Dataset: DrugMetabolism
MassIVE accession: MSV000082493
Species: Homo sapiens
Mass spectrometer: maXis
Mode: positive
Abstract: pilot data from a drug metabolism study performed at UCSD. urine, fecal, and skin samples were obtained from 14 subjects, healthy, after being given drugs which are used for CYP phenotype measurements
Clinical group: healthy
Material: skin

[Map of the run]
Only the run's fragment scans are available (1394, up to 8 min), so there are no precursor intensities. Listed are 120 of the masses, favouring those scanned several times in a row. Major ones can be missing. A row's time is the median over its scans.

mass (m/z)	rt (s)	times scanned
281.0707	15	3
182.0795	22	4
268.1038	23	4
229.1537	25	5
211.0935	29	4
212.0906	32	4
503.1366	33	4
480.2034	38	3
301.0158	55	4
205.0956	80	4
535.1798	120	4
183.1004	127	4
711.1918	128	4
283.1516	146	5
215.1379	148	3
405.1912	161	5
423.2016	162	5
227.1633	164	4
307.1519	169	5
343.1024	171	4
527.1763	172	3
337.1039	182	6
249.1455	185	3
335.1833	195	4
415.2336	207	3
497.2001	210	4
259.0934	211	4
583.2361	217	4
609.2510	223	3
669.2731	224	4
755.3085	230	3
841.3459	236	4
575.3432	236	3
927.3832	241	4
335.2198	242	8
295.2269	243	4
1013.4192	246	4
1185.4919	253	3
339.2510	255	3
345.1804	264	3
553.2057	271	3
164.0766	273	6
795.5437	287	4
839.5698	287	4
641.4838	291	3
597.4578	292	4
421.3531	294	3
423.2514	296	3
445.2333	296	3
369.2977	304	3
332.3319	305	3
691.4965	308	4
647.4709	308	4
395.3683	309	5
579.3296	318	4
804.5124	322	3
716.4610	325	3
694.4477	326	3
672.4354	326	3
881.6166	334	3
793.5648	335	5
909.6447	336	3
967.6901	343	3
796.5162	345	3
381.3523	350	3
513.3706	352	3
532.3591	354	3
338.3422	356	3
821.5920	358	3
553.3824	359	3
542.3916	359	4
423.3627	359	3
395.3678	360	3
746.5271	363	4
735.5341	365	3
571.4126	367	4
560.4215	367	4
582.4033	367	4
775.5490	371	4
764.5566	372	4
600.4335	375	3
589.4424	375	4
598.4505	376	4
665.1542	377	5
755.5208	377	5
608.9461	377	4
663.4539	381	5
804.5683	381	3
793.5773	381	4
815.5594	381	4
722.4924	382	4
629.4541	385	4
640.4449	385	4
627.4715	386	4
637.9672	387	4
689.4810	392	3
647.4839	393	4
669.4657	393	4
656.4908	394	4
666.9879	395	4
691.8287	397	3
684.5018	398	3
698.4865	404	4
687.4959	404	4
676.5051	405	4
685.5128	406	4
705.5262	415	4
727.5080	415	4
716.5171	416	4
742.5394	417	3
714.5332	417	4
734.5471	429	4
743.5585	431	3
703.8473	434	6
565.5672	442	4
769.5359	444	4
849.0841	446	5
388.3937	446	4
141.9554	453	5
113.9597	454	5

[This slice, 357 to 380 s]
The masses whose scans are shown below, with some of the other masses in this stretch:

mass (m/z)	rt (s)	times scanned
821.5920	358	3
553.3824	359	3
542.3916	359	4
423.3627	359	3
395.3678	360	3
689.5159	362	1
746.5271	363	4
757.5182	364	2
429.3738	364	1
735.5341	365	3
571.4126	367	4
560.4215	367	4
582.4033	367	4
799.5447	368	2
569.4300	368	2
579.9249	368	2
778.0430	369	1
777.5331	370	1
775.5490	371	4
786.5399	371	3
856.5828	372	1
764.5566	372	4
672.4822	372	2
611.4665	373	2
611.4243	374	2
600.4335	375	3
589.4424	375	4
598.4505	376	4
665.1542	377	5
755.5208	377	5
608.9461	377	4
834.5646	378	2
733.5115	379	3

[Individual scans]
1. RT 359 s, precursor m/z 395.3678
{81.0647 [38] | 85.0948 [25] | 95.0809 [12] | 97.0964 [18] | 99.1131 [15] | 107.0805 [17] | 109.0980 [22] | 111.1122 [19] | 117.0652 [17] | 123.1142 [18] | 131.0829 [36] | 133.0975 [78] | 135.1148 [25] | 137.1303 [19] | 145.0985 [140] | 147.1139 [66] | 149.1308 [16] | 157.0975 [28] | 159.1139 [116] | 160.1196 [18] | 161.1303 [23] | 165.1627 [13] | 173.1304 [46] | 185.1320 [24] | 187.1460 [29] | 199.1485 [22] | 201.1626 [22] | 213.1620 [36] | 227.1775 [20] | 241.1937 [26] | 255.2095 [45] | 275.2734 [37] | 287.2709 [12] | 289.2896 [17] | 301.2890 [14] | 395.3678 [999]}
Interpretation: The ion is C29H47+. A better scan would help confirm this.

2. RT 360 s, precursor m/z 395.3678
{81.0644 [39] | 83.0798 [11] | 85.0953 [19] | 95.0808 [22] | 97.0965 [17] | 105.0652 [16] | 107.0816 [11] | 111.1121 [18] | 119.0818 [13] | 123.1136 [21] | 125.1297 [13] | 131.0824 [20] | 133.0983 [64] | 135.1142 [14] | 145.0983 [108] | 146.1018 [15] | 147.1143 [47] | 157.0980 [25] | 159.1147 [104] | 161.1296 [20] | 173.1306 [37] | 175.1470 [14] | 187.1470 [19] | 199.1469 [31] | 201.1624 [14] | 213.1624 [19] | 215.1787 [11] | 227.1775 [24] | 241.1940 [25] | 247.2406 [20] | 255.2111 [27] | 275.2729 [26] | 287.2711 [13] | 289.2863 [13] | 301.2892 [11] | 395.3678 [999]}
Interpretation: Ion formula probably C29H47+. A better scan would help confirm this.

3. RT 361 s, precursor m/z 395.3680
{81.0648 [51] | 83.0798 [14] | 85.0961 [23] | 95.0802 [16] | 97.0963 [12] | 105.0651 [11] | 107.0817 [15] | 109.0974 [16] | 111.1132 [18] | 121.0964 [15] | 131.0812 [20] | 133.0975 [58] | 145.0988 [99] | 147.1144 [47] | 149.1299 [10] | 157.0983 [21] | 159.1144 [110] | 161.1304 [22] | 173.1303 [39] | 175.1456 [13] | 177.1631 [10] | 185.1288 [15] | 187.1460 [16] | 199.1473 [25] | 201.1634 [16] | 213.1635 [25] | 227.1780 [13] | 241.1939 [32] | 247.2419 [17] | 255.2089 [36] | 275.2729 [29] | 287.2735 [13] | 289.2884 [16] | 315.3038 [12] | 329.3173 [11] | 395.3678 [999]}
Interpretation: Ion formula probably C29H47+. (p = 0.88). Class: Steroids and steroid derivatives.
Chance of each structure:
  Ikshusterol, CCC(CCC(C)C1CCC2C3C(O)C=C4CC(O)CCC4(C)C3CCC12C)C(C)C as [M+H-2H2O]+: 0.19
  Stigmast-4-ene-3,6-diol, CCC(CCC(C)C1CCC2C3CC(O)C4=CC(O)CCC4(C)C3CCC12C)C(C)C as [M+H-2H2O]+: 0.04
  CCC(CCC(C)C1CCC2C3C=CC4=CC=CCC4(C)C3CCC12C)C(C)C as [M+H]+: 0.04
  other: 0.73

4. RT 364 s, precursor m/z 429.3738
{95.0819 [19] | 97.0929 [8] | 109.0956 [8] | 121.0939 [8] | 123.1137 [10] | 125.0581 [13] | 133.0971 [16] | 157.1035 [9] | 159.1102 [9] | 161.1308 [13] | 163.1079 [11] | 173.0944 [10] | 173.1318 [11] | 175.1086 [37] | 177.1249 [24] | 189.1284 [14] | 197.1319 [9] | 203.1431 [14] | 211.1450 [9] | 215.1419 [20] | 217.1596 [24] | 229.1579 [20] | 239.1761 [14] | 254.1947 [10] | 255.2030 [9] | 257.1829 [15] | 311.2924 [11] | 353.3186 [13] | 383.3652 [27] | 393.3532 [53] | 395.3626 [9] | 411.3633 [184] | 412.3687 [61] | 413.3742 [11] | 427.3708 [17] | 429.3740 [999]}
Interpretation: Ion formula probably C29H49O2+. (p = 0.86)

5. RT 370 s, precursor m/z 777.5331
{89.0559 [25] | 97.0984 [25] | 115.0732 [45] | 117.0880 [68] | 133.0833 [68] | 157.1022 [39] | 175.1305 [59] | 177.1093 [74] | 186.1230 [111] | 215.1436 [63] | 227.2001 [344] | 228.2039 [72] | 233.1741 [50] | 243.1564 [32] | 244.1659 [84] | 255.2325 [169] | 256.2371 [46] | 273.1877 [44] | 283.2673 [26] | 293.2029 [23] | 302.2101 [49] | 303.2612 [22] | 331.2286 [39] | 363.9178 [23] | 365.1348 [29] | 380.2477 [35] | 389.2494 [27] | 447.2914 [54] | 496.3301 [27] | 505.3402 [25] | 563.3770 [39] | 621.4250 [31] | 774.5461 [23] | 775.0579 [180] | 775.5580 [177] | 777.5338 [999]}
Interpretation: Ion formula probably C43H79NaO8P+. This ion alone may not settle the call. (p = 0.65)

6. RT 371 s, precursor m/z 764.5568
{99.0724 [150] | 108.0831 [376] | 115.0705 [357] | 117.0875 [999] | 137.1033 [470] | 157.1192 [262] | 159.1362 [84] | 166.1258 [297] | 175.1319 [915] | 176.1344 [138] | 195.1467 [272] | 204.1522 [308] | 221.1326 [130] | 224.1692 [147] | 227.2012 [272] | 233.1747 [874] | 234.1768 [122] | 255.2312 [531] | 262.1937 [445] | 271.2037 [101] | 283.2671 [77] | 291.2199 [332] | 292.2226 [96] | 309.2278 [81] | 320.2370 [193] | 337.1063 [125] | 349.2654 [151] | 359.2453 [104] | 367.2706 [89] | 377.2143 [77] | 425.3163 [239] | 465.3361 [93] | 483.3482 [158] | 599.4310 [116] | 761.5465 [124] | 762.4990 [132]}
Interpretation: Ion formula probably C42H79NNaO9+. This ion alone may not settle the call.

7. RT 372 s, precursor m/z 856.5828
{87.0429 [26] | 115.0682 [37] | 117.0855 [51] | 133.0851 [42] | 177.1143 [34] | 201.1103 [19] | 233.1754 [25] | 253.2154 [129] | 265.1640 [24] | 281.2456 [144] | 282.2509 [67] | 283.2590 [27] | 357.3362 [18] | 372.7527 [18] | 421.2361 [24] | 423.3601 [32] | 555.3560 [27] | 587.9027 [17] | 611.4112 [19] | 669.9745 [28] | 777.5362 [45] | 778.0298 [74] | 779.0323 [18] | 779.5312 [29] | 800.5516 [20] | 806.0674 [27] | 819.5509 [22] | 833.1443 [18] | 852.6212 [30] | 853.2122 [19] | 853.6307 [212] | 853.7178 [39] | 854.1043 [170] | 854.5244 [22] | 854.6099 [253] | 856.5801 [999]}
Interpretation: Ion formula probably C48H84NNaO8P+. This ion alone may not settle the call.

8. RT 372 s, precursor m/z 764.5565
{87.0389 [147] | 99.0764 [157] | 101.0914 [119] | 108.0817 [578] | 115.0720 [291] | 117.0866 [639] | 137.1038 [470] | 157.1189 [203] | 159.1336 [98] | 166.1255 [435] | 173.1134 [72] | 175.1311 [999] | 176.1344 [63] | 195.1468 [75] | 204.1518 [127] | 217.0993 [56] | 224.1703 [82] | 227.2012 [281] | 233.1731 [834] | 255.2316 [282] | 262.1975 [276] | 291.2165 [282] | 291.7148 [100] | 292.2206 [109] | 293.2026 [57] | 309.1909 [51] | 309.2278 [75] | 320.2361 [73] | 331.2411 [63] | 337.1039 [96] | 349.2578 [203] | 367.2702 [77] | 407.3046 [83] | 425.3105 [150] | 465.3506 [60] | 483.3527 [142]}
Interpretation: Tentatively the lipid HexCer 36:2;O3 (C42H79NO9, [M+Na]+). This ion alone may not settle the call. (p = 0.51)

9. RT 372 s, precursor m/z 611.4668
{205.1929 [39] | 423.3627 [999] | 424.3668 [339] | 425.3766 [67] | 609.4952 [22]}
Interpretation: Likely formula C39H62O5 ([M+H]+, ion C39H63O5+). (p = 0.89) Class: Prenol lipids.

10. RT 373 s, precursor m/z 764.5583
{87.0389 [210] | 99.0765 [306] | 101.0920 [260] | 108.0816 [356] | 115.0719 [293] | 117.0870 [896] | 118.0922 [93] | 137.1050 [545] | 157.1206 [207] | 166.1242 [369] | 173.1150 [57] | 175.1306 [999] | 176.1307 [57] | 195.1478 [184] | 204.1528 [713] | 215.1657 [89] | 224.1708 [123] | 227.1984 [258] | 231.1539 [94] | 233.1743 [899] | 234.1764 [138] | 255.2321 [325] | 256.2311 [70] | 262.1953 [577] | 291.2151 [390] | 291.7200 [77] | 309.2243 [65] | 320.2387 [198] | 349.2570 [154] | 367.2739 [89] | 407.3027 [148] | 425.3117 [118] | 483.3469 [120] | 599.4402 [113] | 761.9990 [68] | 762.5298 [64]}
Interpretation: Ion formula probably C42H79NNaO9+. This ion alone may not settle the call.

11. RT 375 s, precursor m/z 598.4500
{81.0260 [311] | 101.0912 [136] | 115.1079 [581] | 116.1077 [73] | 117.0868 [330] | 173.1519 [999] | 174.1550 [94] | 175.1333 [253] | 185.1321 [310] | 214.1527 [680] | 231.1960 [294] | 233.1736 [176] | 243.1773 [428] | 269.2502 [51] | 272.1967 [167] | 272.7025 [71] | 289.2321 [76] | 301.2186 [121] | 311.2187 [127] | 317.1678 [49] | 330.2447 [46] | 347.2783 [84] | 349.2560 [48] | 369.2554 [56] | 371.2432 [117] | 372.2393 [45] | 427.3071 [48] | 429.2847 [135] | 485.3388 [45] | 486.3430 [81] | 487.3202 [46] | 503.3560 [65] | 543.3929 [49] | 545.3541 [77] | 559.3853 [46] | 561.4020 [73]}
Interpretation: Ion formula probably C30H64NO10+. A better scan would help confirm this. Some main peaks are unassigned, so the spectrum may be mixed.

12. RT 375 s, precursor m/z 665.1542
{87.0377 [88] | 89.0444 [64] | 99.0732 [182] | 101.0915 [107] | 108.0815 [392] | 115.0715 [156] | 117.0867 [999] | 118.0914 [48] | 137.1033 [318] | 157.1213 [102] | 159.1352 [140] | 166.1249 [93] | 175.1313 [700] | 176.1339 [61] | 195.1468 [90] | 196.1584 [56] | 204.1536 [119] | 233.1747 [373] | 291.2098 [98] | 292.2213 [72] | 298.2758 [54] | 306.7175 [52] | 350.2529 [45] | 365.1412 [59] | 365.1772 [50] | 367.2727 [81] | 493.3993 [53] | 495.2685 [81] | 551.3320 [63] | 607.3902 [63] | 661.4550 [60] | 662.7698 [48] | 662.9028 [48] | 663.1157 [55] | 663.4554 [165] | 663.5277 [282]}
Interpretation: Small ions: 108.0815 C7H10N+.

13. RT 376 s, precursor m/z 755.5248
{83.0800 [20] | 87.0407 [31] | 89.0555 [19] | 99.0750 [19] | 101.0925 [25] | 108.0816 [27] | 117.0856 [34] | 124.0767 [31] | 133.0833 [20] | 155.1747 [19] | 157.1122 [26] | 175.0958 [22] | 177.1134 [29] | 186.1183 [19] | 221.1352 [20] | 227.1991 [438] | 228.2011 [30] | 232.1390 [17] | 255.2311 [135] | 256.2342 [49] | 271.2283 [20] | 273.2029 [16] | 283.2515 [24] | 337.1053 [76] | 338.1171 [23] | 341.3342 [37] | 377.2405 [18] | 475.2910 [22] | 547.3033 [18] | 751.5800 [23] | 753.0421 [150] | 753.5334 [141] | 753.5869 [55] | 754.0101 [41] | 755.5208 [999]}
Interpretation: Small ions: 124.0767 C7H10NO+, 108.0816 C7H10N+.

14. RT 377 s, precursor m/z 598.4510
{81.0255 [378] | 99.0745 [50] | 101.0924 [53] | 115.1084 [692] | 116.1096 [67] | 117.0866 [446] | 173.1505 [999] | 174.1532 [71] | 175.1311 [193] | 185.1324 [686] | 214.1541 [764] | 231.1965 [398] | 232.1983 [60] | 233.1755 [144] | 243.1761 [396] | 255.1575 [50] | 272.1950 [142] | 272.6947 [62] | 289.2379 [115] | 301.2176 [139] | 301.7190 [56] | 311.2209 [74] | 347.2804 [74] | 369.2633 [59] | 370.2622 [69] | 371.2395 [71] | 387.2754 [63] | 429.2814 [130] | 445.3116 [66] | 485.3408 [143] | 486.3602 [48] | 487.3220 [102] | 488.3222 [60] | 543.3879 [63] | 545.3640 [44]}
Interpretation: Ion formula probably C30H64NO10+.

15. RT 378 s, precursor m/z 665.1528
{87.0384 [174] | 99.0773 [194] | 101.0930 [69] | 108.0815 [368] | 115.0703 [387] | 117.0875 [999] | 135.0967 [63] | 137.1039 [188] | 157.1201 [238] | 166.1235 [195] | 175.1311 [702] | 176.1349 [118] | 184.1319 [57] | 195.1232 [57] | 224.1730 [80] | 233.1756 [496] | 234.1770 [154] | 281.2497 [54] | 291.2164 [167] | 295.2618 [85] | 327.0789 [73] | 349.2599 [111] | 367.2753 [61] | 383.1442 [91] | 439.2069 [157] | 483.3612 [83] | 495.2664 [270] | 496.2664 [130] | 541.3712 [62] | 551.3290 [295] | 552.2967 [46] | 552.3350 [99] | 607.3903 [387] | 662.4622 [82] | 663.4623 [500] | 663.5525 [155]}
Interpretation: Small ions: 166.1235 C10H16NO+, 108.0815 C7H10N+.

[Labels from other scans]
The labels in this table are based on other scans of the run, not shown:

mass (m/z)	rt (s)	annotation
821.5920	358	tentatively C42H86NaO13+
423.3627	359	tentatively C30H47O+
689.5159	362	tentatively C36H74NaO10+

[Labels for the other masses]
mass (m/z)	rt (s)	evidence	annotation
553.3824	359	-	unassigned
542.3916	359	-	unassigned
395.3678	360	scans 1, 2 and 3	probably C29H47+
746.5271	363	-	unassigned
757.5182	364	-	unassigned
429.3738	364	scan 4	tentatively C29H49O2+
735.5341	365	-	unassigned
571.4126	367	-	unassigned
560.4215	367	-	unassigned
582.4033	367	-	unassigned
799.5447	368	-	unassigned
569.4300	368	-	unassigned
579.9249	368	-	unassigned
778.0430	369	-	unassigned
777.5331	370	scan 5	tentatively C43H79NaO8P+
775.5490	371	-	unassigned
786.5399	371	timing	probably [M+2Na-H]+ of the molecule that gives 764.5566 (tentatively HexCer 36:2;O3)
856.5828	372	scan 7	tentatively C48H84NNaO8P+
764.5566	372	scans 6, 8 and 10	tentatively HexCer 36:2;O3, C42H79NO9 [M+Na]+
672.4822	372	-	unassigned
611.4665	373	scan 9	probably C39H62O5 [M+H]+
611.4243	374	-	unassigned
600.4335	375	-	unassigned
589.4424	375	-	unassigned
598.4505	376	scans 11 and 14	tentatively C30H64NO10+ (the spectrum may be mixed)
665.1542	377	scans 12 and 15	unassigned
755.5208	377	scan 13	unassigned
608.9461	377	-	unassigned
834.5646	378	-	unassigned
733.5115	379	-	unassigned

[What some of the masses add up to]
- At 372 s, 2 masses probably come from one molecule, tentatively HexCer 36:2;O3 (C42H79NO9): 764.5566 [M+Na]+ and 786.5399 [M+2Na-H]+.